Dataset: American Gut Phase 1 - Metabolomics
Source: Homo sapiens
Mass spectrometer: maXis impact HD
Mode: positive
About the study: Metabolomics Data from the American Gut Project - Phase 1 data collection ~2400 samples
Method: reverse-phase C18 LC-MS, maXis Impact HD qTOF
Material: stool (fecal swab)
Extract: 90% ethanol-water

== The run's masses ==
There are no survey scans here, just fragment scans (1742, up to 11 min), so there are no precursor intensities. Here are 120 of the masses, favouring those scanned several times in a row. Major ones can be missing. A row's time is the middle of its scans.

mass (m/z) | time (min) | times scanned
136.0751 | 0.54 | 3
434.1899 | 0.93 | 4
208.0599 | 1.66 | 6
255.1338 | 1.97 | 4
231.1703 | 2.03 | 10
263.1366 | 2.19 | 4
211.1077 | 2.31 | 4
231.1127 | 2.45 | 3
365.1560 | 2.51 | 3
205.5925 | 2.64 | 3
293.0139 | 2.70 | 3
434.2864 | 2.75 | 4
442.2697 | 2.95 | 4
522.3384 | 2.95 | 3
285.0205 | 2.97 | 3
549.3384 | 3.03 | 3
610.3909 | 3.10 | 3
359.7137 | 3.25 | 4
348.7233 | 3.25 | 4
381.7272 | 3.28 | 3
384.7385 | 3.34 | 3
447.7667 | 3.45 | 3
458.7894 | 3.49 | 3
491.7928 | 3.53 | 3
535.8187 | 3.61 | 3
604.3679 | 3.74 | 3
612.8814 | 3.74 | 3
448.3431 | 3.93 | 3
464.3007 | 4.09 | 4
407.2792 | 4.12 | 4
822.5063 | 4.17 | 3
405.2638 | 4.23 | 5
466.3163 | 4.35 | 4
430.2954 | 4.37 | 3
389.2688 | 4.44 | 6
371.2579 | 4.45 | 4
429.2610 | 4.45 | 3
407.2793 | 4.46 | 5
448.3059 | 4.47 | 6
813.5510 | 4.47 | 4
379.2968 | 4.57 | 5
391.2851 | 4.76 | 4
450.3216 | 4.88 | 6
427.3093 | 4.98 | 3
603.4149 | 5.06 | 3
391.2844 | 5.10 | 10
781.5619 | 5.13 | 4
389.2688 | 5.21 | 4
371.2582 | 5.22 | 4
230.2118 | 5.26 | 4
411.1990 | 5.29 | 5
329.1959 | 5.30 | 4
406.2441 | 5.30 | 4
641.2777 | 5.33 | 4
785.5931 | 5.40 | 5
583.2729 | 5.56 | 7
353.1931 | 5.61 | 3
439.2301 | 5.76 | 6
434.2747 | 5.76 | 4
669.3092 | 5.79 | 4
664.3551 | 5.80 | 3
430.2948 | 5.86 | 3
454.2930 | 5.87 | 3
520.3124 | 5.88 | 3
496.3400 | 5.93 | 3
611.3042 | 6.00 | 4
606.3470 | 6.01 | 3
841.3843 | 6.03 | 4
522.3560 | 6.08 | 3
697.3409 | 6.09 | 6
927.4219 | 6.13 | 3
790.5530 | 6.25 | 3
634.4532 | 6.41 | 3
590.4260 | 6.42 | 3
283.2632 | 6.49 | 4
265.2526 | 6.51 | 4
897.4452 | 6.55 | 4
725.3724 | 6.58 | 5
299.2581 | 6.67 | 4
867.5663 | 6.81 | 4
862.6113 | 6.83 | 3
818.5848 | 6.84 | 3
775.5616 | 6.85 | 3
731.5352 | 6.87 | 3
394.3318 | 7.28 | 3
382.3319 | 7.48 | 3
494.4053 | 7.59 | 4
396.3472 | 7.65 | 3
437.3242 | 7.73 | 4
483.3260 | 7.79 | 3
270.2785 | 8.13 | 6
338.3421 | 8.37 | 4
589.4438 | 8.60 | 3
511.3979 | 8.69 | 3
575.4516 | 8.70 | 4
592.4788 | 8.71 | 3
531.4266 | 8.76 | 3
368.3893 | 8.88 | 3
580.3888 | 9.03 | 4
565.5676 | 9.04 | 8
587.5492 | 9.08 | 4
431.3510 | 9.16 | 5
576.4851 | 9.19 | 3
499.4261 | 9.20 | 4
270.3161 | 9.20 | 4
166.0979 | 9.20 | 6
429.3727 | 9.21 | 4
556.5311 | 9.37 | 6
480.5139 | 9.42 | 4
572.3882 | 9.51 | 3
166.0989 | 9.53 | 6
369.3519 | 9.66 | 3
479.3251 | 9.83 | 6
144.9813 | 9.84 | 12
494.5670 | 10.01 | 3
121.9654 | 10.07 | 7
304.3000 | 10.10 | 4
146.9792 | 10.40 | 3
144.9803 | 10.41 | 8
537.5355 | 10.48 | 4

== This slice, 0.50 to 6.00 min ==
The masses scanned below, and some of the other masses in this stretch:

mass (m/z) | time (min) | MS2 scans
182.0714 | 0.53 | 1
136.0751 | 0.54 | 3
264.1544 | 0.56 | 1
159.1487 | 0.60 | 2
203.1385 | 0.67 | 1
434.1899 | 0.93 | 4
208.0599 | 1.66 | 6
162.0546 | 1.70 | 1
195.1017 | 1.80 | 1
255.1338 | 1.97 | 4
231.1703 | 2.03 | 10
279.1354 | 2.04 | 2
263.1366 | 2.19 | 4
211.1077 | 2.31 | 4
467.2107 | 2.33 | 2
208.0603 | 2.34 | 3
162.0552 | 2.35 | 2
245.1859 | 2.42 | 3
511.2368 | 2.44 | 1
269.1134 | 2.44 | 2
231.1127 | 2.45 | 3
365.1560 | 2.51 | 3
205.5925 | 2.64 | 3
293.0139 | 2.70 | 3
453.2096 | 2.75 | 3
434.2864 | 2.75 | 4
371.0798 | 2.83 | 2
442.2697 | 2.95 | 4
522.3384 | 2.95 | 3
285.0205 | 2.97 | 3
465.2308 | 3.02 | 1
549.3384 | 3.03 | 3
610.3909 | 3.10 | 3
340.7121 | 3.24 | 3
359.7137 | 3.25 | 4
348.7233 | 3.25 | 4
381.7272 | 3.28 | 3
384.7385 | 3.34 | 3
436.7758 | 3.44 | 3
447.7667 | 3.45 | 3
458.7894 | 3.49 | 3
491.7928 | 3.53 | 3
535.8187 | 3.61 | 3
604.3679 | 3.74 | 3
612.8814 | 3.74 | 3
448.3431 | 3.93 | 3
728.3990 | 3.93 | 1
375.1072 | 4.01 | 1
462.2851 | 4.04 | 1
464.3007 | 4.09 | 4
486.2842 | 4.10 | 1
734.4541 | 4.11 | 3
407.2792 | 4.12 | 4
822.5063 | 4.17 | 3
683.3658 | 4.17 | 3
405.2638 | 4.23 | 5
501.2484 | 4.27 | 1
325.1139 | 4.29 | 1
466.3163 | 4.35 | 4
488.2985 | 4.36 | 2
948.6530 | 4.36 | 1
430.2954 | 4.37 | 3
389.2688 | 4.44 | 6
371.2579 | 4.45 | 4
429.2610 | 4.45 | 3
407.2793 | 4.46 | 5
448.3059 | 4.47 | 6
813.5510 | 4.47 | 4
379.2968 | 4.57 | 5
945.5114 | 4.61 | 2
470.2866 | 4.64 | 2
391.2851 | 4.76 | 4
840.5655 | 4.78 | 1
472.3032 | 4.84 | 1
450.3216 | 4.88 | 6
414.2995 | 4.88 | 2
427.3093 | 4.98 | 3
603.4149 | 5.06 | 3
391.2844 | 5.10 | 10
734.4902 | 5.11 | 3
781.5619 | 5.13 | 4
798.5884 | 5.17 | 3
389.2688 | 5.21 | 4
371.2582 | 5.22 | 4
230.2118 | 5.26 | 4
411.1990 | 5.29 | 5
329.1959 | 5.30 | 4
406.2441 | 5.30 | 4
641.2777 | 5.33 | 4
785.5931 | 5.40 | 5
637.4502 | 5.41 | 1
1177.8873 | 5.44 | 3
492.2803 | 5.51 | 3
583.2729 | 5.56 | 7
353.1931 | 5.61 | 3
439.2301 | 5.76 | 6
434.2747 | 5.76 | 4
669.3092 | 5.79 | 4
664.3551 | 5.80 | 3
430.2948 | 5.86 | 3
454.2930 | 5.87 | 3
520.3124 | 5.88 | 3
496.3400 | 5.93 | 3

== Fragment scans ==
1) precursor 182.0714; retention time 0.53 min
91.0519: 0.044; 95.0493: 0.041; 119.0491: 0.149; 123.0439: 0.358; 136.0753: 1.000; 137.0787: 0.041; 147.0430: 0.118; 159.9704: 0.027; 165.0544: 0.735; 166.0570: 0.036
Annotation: Not annotated.

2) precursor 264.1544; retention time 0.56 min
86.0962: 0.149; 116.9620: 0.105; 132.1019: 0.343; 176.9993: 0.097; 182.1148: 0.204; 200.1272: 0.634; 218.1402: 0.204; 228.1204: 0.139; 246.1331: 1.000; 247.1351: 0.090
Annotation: By mass alone: 132.1019 C6H14NO2+, 86.0962 C5H12N+.

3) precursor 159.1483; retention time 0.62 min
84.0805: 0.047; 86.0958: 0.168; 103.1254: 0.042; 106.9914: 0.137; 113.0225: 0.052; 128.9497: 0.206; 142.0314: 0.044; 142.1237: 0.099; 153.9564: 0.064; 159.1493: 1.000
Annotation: By mass alone: 86.0958 C5H12N+, 84.0805 C5H10N+. Often a marker: 86.0958 (leucine or isoleucine immonium), 84.0805 (lysine or pipecolate immonium); isomers are possible.

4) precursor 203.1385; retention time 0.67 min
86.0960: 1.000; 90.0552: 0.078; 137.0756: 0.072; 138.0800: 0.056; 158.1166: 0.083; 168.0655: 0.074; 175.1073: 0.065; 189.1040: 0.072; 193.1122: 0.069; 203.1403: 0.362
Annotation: Likely formula C9H18N2O3 ([M+H]+, ion C9H19N2O3+). Estimated probability 0.82. Class: Carboxylic acids and derivatives. A better scan would help confirm this.
Peak assignments:
86.0960: C5H12N+ loss of C4H7NO3
90.0552: C3H8NO2+ loss of C6H11NO
158.1166: C8H16NO2+ loss of CH3NO
175.1073: C7H15N2O3+ loss of C2H4
203.1403: C9H19N2O3+ (precursor)

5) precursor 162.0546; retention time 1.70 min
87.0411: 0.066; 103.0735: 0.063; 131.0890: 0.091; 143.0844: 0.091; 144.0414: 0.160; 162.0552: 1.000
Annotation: Tentative composition C9H8NO2+. Possibly formed in the source.

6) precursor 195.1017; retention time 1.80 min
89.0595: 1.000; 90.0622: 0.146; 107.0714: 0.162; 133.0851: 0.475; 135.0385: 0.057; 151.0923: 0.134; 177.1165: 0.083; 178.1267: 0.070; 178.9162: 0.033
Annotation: Likely formula C11H14O3 ([M+H]+, ion C11H15O3+). Estimated probability 0.80.

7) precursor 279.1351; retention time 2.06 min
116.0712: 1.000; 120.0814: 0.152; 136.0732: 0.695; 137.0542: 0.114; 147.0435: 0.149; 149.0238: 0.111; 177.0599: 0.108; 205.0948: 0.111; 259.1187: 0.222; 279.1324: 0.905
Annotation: Likely formula C14H18N2O4 ([M+H]+, ion C14H19N2O4+). A better scan would help confirm this. Estimated probability 0.81.
Peak assignments:
116.0712: C5H10NO2+ loss of C9H9NO2
120.0814: C8H10N+ loss of C6H9NO4
147.0435: C9H7O2+ loss of C5H12N2O2
149.0238: C8H5O3+ loss of C6H14N2O
279.1324: C14H19N2O4+ (precursor)
Chance of each structure for C14H18N2O4 [M+H]+:
tyrosyl-proline, NC(Cc1ccc(O)cc1)C(=O)N1CCCC1C(=O)O (27%)
other (73%)

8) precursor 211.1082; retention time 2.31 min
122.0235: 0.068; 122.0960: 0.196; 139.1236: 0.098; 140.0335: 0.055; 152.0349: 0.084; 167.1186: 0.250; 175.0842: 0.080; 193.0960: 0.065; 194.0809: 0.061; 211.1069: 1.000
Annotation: Tentative composition C10H15N2O3+. Estimated probability 0.52.
Peak assignments:
122.0235: C6H4NO2+ loss of C4H11NO
122.0960: C8H12N+ loss of C2H3NO3
139.1236: C8H15N2+ loss of C2O3
140.0335: C6H6NO3+ loss of C4H9N
152.0349: C7H6NO3+ loss of C3H9N
167.1186: C9H15N2O+ loss of CO2
193.0960: C10H13N2O2+ loss of H2O
194.0809: C10H12NO3+ loss of NH3
211.1069: C10H15N2O3+ (precursor)

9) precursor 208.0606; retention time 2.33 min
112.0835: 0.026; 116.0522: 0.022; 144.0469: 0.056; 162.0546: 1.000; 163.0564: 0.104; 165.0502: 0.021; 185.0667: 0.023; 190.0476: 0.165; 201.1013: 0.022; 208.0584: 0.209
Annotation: Likely formula C10H9NO4 ([M+H]+, ion C10H10NO4+). A better scan would help confirm this. Estimated probability 0.92.
Peak assignments:
162.0546: C9H8NO2+ loss of CH2O2
208.0584: C10H10NO4+ (precursor)
Chance of each structure for C10H9NO4 [M+H]+:
2-(6-hydroxy-2-oxo-1,3-dihydroindol-3-yl)acetic acid, O=C(O)CC1C(=O)Nc2cc(O)ccc21 (15%)
2-(5-hydroxy-2-oxo-1,3-dihydroindol-3-yl)acetic acid, O=C(O)CC1C(=O)Nc2ccc(O)cc21 (in silico) (6%)
other (79%)

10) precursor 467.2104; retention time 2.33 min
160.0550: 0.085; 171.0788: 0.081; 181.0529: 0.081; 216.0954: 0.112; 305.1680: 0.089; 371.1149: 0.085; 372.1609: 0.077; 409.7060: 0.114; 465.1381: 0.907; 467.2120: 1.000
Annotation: Tentative composition C18H36NaO12+. A better scan would help confirm this.

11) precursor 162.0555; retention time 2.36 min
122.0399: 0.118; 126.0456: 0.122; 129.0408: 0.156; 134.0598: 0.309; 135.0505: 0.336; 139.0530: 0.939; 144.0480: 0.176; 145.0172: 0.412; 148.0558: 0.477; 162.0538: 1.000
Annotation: Tentative composition C9H8NO2+. Possibly formed in the source.

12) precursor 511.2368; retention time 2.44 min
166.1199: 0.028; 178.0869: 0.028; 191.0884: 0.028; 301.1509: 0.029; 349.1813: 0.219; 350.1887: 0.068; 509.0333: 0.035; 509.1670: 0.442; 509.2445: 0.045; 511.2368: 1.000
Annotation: Tentative composition C20H40NaO13+. This ion alone may not settle the call.

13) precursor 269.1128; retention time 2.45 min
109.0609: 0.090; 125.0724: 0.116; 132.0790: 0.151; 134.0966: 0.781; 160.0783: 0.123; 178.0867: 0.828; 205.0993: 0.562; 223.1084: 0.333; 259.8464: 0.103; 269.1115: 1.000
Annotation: Likely formula C12H16N2O5 ([M+H]+, ion C12H17N2O5+). Estimated probability 0.88. Class: Carboxylic acids and derivatives. A better scan would help confirm this.
Peak assignments:
109.0609: C2H9N2O3+ loss of C10H8O2
134.0966: C9H12N+ loss of C3H5NO5
178.0867: C10H12NO2+ loss of C2H5NO3
223.1084: C11H15N2O3+ loss of CH2O2
269.1115: C12H17N2O5+ (precursor)
Chance of each structure for C12H16N2O5 [M+H]+:
NC(CCCCn1c(C=O)ccc1C(=O)O)C(=O)O (in silico) (15%)
other (85%)

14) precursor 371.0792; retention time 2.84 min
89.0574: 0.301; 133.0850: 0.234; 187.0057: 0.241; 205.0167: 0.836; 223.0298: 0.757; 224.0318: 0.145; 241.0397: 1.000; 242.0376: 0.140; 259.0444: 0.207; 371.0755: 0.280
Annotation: Tentative composition C19H16ClN2O4+. Estimated probability 0.76.
Peak assignments:
205.0167: C10H6ClN2O+ loss of C9H10O3
223.0298: C15H8Cl+ loss of C4H8N2O4
371.0755: C19H16ClN2O4+ (precursor)

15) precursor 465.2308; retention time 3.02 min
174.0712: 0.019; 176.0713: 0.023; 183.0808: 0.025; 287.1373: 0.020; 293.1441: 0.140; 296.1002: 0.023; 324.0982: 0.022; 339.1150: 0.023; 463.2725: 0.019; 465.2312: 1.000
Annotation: Tentative composition C19H38NaO11+. This ion alone may not settle the call.

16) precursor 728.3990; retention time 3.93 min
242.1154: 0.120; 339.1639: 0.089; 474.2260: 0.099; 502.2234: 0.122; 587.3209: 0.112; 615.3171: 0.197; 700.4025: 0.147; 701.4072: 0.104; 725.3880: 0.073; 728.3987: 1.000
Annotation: Tentative composition C36H54N7O9+. Estimated probability 0.56.
Peak assignments:
242.1154: C11H12N7+
339.1639: C14H27O9+
474.2260: C29H32NO5+
502.2234: C19H32N7O9+
615.3171: C35H43N4O6+
700.4025: C35H54N7O8+ loss of CO
728.3987: C36H54N7O9+ (precursor)
Chance of each structure for C36H53N7O9 [M+H]+:
CC(C)CC1NC(=O)C(Cc2ccc(O)cc2)NC(=O)CNC(=O)C(CO)NC(=O)C2CCCN2C(=O)C2CCCN2C(=O)C(CC(C)C)NC1=O (15%)
Citrusin III, CC(C)CC1NC(=O)C2CCCN2C(=O)C(CO)NC(=O)CNC(=O)C(Cc2ccc(O)cc2)NC(=O)C2CCCN2C(=O)C(CC(C)C)NC1=O (4%)
other (81%)

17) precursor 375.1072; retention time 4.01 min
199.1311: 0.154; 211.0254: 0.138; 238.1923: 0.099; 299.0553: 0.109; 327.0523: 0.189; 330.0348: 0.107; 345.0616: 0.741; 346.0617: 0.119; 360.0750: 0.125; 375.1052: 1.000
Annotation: Likely formula C19H18O8 ([M+H]+, ion C19H19O8+).

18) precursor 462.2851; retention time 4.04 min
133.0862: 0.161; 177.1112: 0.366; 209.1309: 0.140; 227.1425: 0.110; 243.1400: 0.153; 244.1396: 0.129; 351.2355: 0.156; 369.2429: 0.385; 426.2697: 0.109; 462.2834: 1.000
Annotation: Ion formula C26H40NO6+; adduct and structure open.

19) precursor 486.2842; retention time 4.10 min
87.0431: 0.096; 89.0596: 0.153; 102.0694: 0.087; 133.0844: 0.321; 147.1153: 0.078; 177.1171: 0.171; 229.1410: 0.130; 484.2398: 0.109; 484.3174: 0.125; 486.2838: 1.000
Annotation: Tentative composition C26H41NNaO6+. This ion alone may not settle the call.

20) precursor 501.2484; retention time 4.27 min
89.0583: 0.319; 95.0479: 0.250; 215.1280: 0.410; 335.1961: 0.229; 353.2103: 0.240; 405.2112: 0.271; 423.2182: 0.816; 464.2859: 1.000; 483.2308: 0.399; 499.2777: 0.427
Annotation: Tentative composition C28H37O8+. Some main peaks are unassigned, so the spectrum may be mixed.

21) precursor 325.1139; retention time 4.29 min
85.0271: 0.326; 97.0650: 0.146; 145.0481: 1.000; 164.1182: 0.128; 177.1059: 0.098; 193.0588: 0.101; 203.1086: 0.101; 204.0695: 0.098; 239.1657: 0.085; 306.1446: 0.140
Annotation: Tentative composition C12H21O10+. Possibly formed in the source.

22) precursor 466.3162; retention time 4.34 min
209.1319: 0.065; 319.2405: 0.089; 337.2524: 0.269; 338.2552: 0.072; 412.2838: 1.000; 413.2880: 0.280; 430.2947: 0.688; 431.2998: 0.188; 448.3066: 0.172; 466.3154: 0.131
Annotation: [M+H]+, C26H43NO6, CC(CCC(=O)NCC(=O)O)C1CCC2C3C(O)CC4CC(O)CCC4(C)C3CC(O)C12C, glycocholic acid [level 2] Regioisomers cannot be ruled out by MS2.
Peak assignments:
209.1319: C16H17+
337.2524: C24H33O+
412.2838: C26H38NO3+ loss of 3 H2O
430.2947: C26H40NO4+ loss of 2 H2O
448.3066: C26H42NO5+ loss of H2O
466.3154: C26H44NO6+ (precursor)

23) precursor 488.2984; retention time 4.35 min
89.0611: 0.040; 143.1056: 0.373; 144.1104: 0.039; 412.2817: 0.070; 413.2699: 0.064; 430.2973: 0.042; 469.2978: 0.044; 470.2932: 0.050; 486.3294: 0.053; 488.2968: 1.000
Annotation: Elutes with scan 22, and together they fit one molecule, C26H43NO6, as [M+H]+ there and [M+Na]+ here. The ion is then C26H43NNaO6+.
Peak assignments:
143.1056: C8H15O2+
412.2817: C24H39NNaO3+ loss of C2H4O3
488.2968: C26H43NNaO6+ (precursor)
Chance of each structure for C26H43NO6 [M+Na]+:
glycocholic acid, CC(CCC(=O)NCC(=O)O)C1CCC2C3C(O)CC4CC(O)CCC4(C)C3CC(O)C12C (10%)
CC(CCC(=O)NCC(=O)O)C1CCC2C3CC(O)C4CC(O)CCC4(C)C3CC(O)C12C (8%)
glycohyocholic acid, CC(CCC(=O)NCC(=O)O)C1CCC2C3C(O)C(O)C4CC(O)CCC4(C)C3CCC12C (4%)
CC(CCC(=O)O)C1CCC2C3C(O)CC4CC(OC(=O)CN)CCC4(C)C3CC(O)C12C (4%)
CC(CCC(=O)NCC(=O)O)C1CCC2C3(O)CCC4CC(O)CCC4(C)C3CC(O)C12C (4%)
other (70%)

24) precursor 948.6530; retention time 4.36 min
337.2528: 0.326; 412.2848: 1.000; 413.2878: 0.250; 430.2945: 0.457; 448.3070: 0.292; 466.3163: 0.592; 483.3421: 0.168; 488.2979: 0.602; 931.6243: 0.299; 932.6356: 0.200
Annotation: Appears at about the same time as scan 22, and the two masses fit one molecule, C26H43NO6, as [M+H]+ there and [2M+NH4]+ here. [2M+NH4]+ of C26H43NO6; a weak lead is glycocholic acid, CC(CCC(=O)NCC(=O)O)C1CCC2C3C(O)CC4CC(O)CCC4(C)C3CC(O)C12C or something close to it. This ion alone may not settle the call. Estimated probability 0.50.
Peak assignments:
337.2528: C24H33O+
412.2848: C26H38NO3+
430.2945: C26H40NO4+
448.3070: C29H40N2O2+•
466.3163: C26H44NO6+
483.3421: C26H47N2O6+
488.2979: C25H44O9+•
931.6243: C52H87N2O12+ loss of NH3

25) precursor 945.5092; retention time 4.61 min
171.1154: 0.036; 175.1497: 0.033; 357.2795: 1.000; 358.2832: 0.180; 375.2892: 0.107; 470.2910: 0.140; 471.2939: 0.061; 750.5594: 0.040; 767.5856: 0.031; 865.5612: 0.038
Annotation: Tentative composition C48H81O14S2+. Estimated probability 0.54.
Peak assignments:
357.2795: C24H37O2+
375.2892: C24H39O3+

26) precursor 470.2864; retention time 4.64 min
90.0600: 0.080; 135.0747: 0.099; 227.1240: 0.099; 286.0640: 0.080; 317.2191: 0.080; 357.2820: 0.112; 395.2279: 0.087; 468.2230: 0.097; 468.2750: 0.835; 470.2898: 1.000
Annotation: Ion formula C26H41NNaO5+; adduct and structure open. This ion alone may not settle the call.

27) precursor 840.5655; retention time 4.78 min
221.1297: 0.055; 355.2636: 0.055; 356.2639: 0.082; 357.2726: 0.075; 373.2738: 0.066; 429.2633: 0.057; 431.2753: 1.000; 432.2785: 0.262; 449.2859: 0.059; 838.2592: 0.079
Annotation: Tentative composition C48H80NaO10+. What was isolated is the M+1 isotope of that ion. Estimated probability 0.60.

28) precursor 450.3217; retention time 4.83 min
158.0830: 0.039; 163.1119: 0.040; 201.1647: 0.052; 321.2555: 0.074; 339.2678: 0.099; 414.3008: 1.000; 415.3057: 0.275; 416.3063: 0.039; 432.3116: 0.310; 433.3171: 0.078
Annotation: Glycoursodeoxycholic acid, C26H43NO5, [M+H]+, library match (level 2). SMILES CC(CCC(=O)NCC(=O)O)C1CCC2C3C(O)CC4CC(O)CCC4(C)C3CCC12C.
Peak assignments:
163.1119: C11H15O+
339.2678: C24H35O+
414.3008: C26H40NO3+ loss of 2 H2O
432.3116: C26H42NO4+ loss of H2O

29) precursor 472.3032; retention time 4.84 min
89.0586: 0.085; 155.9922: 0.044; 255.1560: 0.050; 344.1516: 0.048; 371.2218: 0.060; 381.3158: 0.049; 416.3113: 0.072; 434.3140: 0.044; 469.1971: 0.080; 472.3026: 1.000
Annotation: Comes out with scan 28, and together they fit one molecule, C26H43NO5, as [M+H]+ there and [M+Na]+ here. That would make the ion C26H43NNaO5+.

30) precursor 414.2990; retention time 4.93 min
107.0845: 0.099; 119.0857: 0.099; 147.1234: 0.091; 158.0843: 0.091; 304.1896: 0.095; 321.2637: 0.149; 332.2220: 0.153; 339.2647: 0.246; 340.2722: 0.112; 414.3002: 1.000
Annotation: Tentative composition C26H40NO3+. A better scan would help confirm this.

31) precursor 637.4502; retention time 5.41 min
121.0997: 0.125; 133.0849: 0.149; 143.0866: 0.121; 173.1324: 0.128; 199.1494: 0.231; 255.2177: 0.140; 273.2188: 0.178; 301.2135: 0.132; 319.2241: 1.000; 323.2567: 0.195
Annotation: By mass alone: 173.1324 C13H17+.

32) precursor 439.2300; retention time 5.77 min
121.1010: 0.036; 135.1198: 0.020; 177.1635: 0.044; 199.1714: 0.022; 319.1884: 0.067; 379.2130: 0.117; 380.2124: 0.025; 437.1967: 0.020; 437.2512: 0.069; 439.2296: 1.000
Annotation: Tentative composition C21H36NaO8+. A better scan would help confirm this.

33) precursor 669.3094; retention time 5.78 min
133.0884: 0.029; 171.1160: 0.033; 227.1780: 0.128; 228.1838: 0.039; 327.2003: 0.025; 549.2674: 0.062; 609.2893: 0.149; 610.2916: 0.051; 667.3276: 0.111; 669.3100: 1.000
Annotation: Tentative composition C31H50NaO14+.

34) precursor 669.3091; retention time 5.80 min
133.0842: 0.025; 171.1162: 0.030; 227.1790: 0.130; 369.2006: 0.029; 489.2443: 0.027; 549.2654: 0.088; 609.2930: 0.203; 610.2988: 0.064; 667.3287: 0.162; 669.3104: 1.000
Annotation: Tentative composition C31H50NaO14+. A better scan would help confirm this.

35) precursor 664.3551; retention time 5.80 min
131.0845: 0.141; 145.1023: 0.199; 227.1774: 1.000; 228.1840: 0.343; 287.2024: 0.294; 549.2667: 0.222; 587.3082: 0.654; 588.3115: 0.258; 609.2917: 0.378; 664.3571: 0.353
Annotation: Tentative composition C31H54NO14+. This ion alone may not settle the call.

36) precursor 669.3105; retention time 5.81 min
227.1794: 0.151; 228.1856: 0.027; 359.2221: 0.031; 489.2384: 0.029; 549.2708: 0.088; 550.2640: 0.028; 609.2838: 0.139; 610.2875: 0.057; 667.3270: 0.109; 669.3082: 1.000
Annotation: Tentative composition C31H50NaO14+.

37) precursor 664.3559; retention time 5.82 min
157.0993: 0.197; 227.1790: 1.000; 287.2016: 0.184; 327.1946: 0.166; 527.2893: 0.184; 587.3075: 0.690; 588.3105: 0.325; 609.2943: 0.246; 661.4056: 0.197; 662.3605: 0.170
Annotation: Tentative composition C31H54NO14+. This ion alone may not settle the call.

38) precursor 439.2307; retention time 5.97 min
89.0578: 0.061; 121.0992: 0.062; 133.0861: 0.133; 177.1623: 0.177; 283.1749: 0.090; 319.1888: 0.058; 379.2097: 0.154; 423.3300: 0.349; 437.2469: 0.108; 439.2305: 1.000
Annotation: Likely formula C21H36O8 ([M+Na]+, ion C21H36NaO8+).

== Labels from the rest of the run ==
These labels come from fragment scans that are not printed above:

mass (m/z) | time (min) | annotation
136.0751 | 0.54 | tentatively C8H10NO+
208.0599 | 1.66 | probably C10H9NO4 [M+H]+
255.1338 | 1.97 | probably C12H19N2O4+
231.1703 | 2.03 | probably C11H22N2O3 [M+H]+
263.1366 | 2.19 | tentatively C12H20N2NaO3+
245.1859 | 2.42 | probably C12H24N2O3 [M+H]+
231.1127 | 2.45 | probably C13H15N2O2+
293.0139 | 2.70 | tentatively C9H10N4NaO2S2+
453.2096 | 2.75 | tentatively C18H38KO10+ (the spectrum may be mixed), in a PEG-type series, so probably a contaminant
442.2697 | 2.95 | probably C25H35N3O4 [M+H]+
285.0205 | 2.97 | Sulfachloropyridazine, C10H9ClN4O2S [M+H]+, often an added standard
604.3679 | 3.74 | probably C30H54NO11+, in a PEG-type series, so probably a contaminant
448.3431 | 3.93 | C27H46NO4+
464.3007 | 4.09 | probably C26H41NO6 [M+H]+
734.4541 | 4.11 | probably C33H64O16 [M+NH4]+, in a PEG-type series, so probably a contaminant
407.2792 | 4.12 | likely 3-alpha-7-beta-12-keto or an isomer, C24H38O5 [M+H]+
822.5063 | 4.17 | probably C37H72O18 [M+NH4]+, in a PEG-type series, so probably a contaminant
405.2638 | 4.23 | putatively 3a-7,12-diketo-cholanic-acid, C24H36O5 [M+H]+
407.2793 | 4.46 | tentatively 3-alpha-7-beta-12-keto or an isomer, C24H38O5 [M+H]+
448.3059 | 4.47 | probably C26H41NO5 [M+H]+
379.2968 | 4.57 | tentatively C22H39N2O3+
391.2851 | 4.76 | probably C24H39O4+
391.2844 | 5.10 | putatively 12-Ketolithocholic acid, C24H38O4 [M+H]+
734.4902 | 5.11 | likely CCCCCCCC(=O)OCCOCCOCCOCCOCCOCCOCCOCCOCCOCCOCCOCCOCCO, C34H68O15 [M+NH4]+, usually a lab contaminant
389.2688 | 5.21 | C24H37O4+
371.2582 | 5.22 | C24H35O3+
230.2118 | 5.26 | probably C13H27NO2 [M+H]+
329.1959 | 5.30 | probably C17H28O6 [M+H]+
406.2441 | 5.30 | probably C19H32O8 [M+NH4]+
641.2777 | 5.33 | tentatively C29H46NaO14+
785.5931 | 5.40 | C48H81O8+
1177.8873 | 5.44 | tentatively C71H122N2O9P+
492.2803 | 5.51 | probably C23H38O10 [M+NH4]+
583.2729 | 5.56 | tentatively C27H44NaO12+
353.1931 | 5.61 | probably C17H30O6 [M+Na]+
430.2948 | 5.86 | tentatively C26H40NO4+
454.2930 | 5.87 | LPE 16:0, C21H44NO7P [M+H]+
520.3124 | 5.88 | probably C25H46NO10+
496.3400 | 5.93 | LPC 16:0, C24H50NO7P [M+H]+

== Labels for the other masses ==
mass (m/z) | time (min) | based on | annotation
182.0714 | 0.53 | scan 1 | unassigned
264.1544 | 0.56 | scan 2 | unassigned
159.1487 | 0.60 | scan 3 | unassigned
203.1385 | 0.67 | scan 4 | probably C9H18N2O3 [M+H]+
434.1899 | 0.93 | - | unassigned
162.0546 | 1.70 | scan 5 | tentatively C9H8NO2+
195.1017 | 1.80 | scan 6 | probably C11H14O3 [M+H]+
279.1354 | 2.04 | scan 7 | probably C14H18N2O4 [M+H]+
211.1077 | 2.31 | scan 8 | tentatively C10H15N2O3+
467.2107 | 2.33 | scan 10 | tentatively C18H36NaO12+
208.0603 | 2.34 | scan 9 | probably C10H9NO4 [M+H]+
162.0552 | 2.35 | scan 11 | tentatively C9H8NO2+
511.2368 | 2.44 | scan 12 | tentatively C20H40NaO13+
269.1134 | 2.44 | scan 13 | probably C12H16N2O5 [M+H]+
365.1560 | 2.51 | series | probably a PEG-type polymer or detergent, in a series 44.026 Da apart in neutral mass
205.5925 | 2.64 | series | probably a PEG-type polymer or detergent, in a series 44.026 Da apart in neutral mass
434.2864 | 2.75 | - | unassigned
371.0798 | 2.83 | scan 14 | tentatively C19H16ClN2O4+
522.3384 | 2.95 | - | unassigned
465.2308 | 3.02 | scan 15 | tentatively C19H38NaO11+
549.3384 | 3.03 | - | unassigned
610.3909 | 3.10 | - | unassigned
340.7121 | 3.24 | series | probably a PEG-type polymer or detergent, in a series 44.026 Da apart in neutral mass
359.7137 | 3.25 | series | probably a PEG-type polymer or detergent, in a series 44.026 Da apart in neutral mass
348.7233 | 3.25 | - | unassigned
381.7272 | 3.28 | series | probably a PEG-type polymer or detergent, in a series 44.026 Da apart in neutral mass
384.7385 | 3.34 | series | probably a PEG-type polymer or detergent, in a series 44.026 Da apart in neutral mass
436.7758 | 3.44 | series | probably a PEG-type polymer or detergent, in a series 44.026 Da apart in neutral mass
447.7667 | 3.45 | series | probably a PEG-type polymer or detergent, in a series 44.026 Da apart in neutral mass
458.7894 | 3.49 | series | probably a PEG-type polymer or detergent, in a series 44.026 Da apart in neutral mass
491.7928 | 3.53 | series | probably a PEG-type polymer or detergent, in a series 44.026 Da apart in neutral mass
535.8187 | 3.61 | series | probably a PEG-type polymer or detergent, in a series 44.026 Da apart in neutral mass
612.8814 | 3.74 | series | probably a PEG-type polymer or detergent, in a series 44.026 Da apart in neutral mass
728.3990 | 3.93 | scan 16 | tentatively C36H54N7O9+
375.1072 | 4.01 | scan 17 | probably C19H18O8 [M+H]+
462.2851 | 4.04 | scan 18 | probably C26H40NO6+
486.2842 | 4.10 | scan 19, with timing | probably [M+Na]+ of the molecule that gives 464.3007 (C26H41NO6)
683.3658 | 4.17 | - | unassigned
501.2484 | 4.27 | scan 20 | tentatively C28H37O8+ (the spectrum may be mixed)
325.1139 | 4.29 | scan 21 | tentatively C12H21O10+
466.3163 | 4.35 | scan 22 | putatively glycocholic acid, C26H43NO6 [M+H]+
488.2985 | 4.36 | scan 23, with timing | probably [M+Na]+ of the molecule that gives 466.3163 (putatively glycocholic acid)
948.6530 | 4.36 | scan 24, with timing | probably [2M+NH4]+ of the molecule that gives 466.3163 (putatively glycocholic acid)
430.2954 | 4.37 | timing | probably [M+H-2H2O]+ of the molecule that gives 466.3163 (putatively glycocholic acid)
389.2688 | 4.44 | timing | probably [M+H-H2O]+ of the molecule that gives 407.2793 (tentatively 3-alpha-7-beta-12-keto or an isomer)
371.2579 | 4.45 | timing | probably [M+H-2H2O]+ of the molecule that gives 407.2793 (tentatively 3-alpha-7-beta-12-keto or an isomer)
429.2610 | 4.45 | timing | probably [M+Na]+ of the molecule that gives 407.2793 (tentatively 3-alpha-7-beta-12-keto or an isomer)
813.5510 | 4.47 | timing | probably [2M+H]+ of the molecule that gives 407.2793 (tentatively 3-alpha-7-beta-12-keto or an isomer)
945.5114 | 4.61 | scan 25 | tentatively C48H81O14S2+
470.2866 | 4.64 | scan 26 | probably C26H41NNaO5+
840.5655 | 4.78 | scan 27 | perhaps an isotope peak of C48H80NaO10+
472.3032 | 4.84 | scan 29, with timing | probably [M+Na]+ of the molecule that gives 450.3216 (putatively Glycoursodeoxycholic acid)
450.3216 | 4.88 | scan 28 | putatively Glycoursodeoxycholic acid, C26H43NO5 [M+H]+
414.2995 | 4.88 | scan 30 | tentatively C26H40NO3+
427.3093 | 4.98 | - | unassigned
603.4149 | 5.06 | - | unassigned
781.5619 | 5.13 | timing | probably [2M+H]+ of the molecule that gives 391.2844 (putatively 12-Ketolithocholic acid)
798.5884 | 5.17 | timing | probably [2M+NH4]+ of the molecule that gives 391.2844 (putatively 12-Ketolithocholic acid)
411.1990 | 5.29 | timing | probably [M+Na]+ of the molecule that gives 406.2441 (C19H32O8)
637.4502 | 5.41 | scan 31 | unassigned
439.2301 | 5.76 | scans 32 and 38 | probably C21H36O8 [M+Na]+
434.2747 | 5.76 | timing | probably [M+NH4]+ of the molecule that gives 439.2301 (C21H36O8)
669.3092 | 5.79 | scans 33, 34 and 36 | tentatively C31H50NaO14+
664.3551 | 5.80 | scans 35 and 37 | tentatively C31H54NO14+

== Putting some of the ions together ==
- At 4.09 min, 2 masses probably come from one molecule, C26H41NO6: 464.3007 [M+H]+ and 486.2842 [M+Na]+.
- At 4.35 min, 4 masses probably come from one molecule, putatively glycocholic acid (C26H43NO6): 466.3163 [M+H]+, 488.2985 [M+Na]+, 430.2954 [M+H-2H2O]+ and 948.6530 [2M+NH4]+.
- At 4.46 min, 5 masses probably come from one molecule, tentatively 3-alpha-7-beta-12-keto or an isomer (C24H38O5): 407.2793 [M+H]+, 429.2610 [M+Na]+, 389.2688 [M+H-H2O]+, 371.2579 [M+H-2H2O]+ and 813.5510 [2M+H]+.
- At 4.88 min, 2 masses probably come from one molecule, putatively Glycoursodeoxycholic acid (C26H43NO5): 450.3216 [M+H]+ and 472.3032 [M+Na]+.
- At 5.10 min, 3 masses probably come from one molecule, putatively 12-Ketolithocholic acid (C24H38O4): 391.2844 [M+H]+, 781.5619 [2M+H]+ and 798.5884 [2M+NH4]+.
- At 5.30 min, 2 masses probably come from one molecule, C19H32O8: 406.2441 [M+NH4]+ and 411.1990 [M+Na]+.
- At 5.76 min, 2 masses probably come from one molecule, C21H36O8: 439.2301 [M+Na]+ and 434.2747 [M+NH4]+.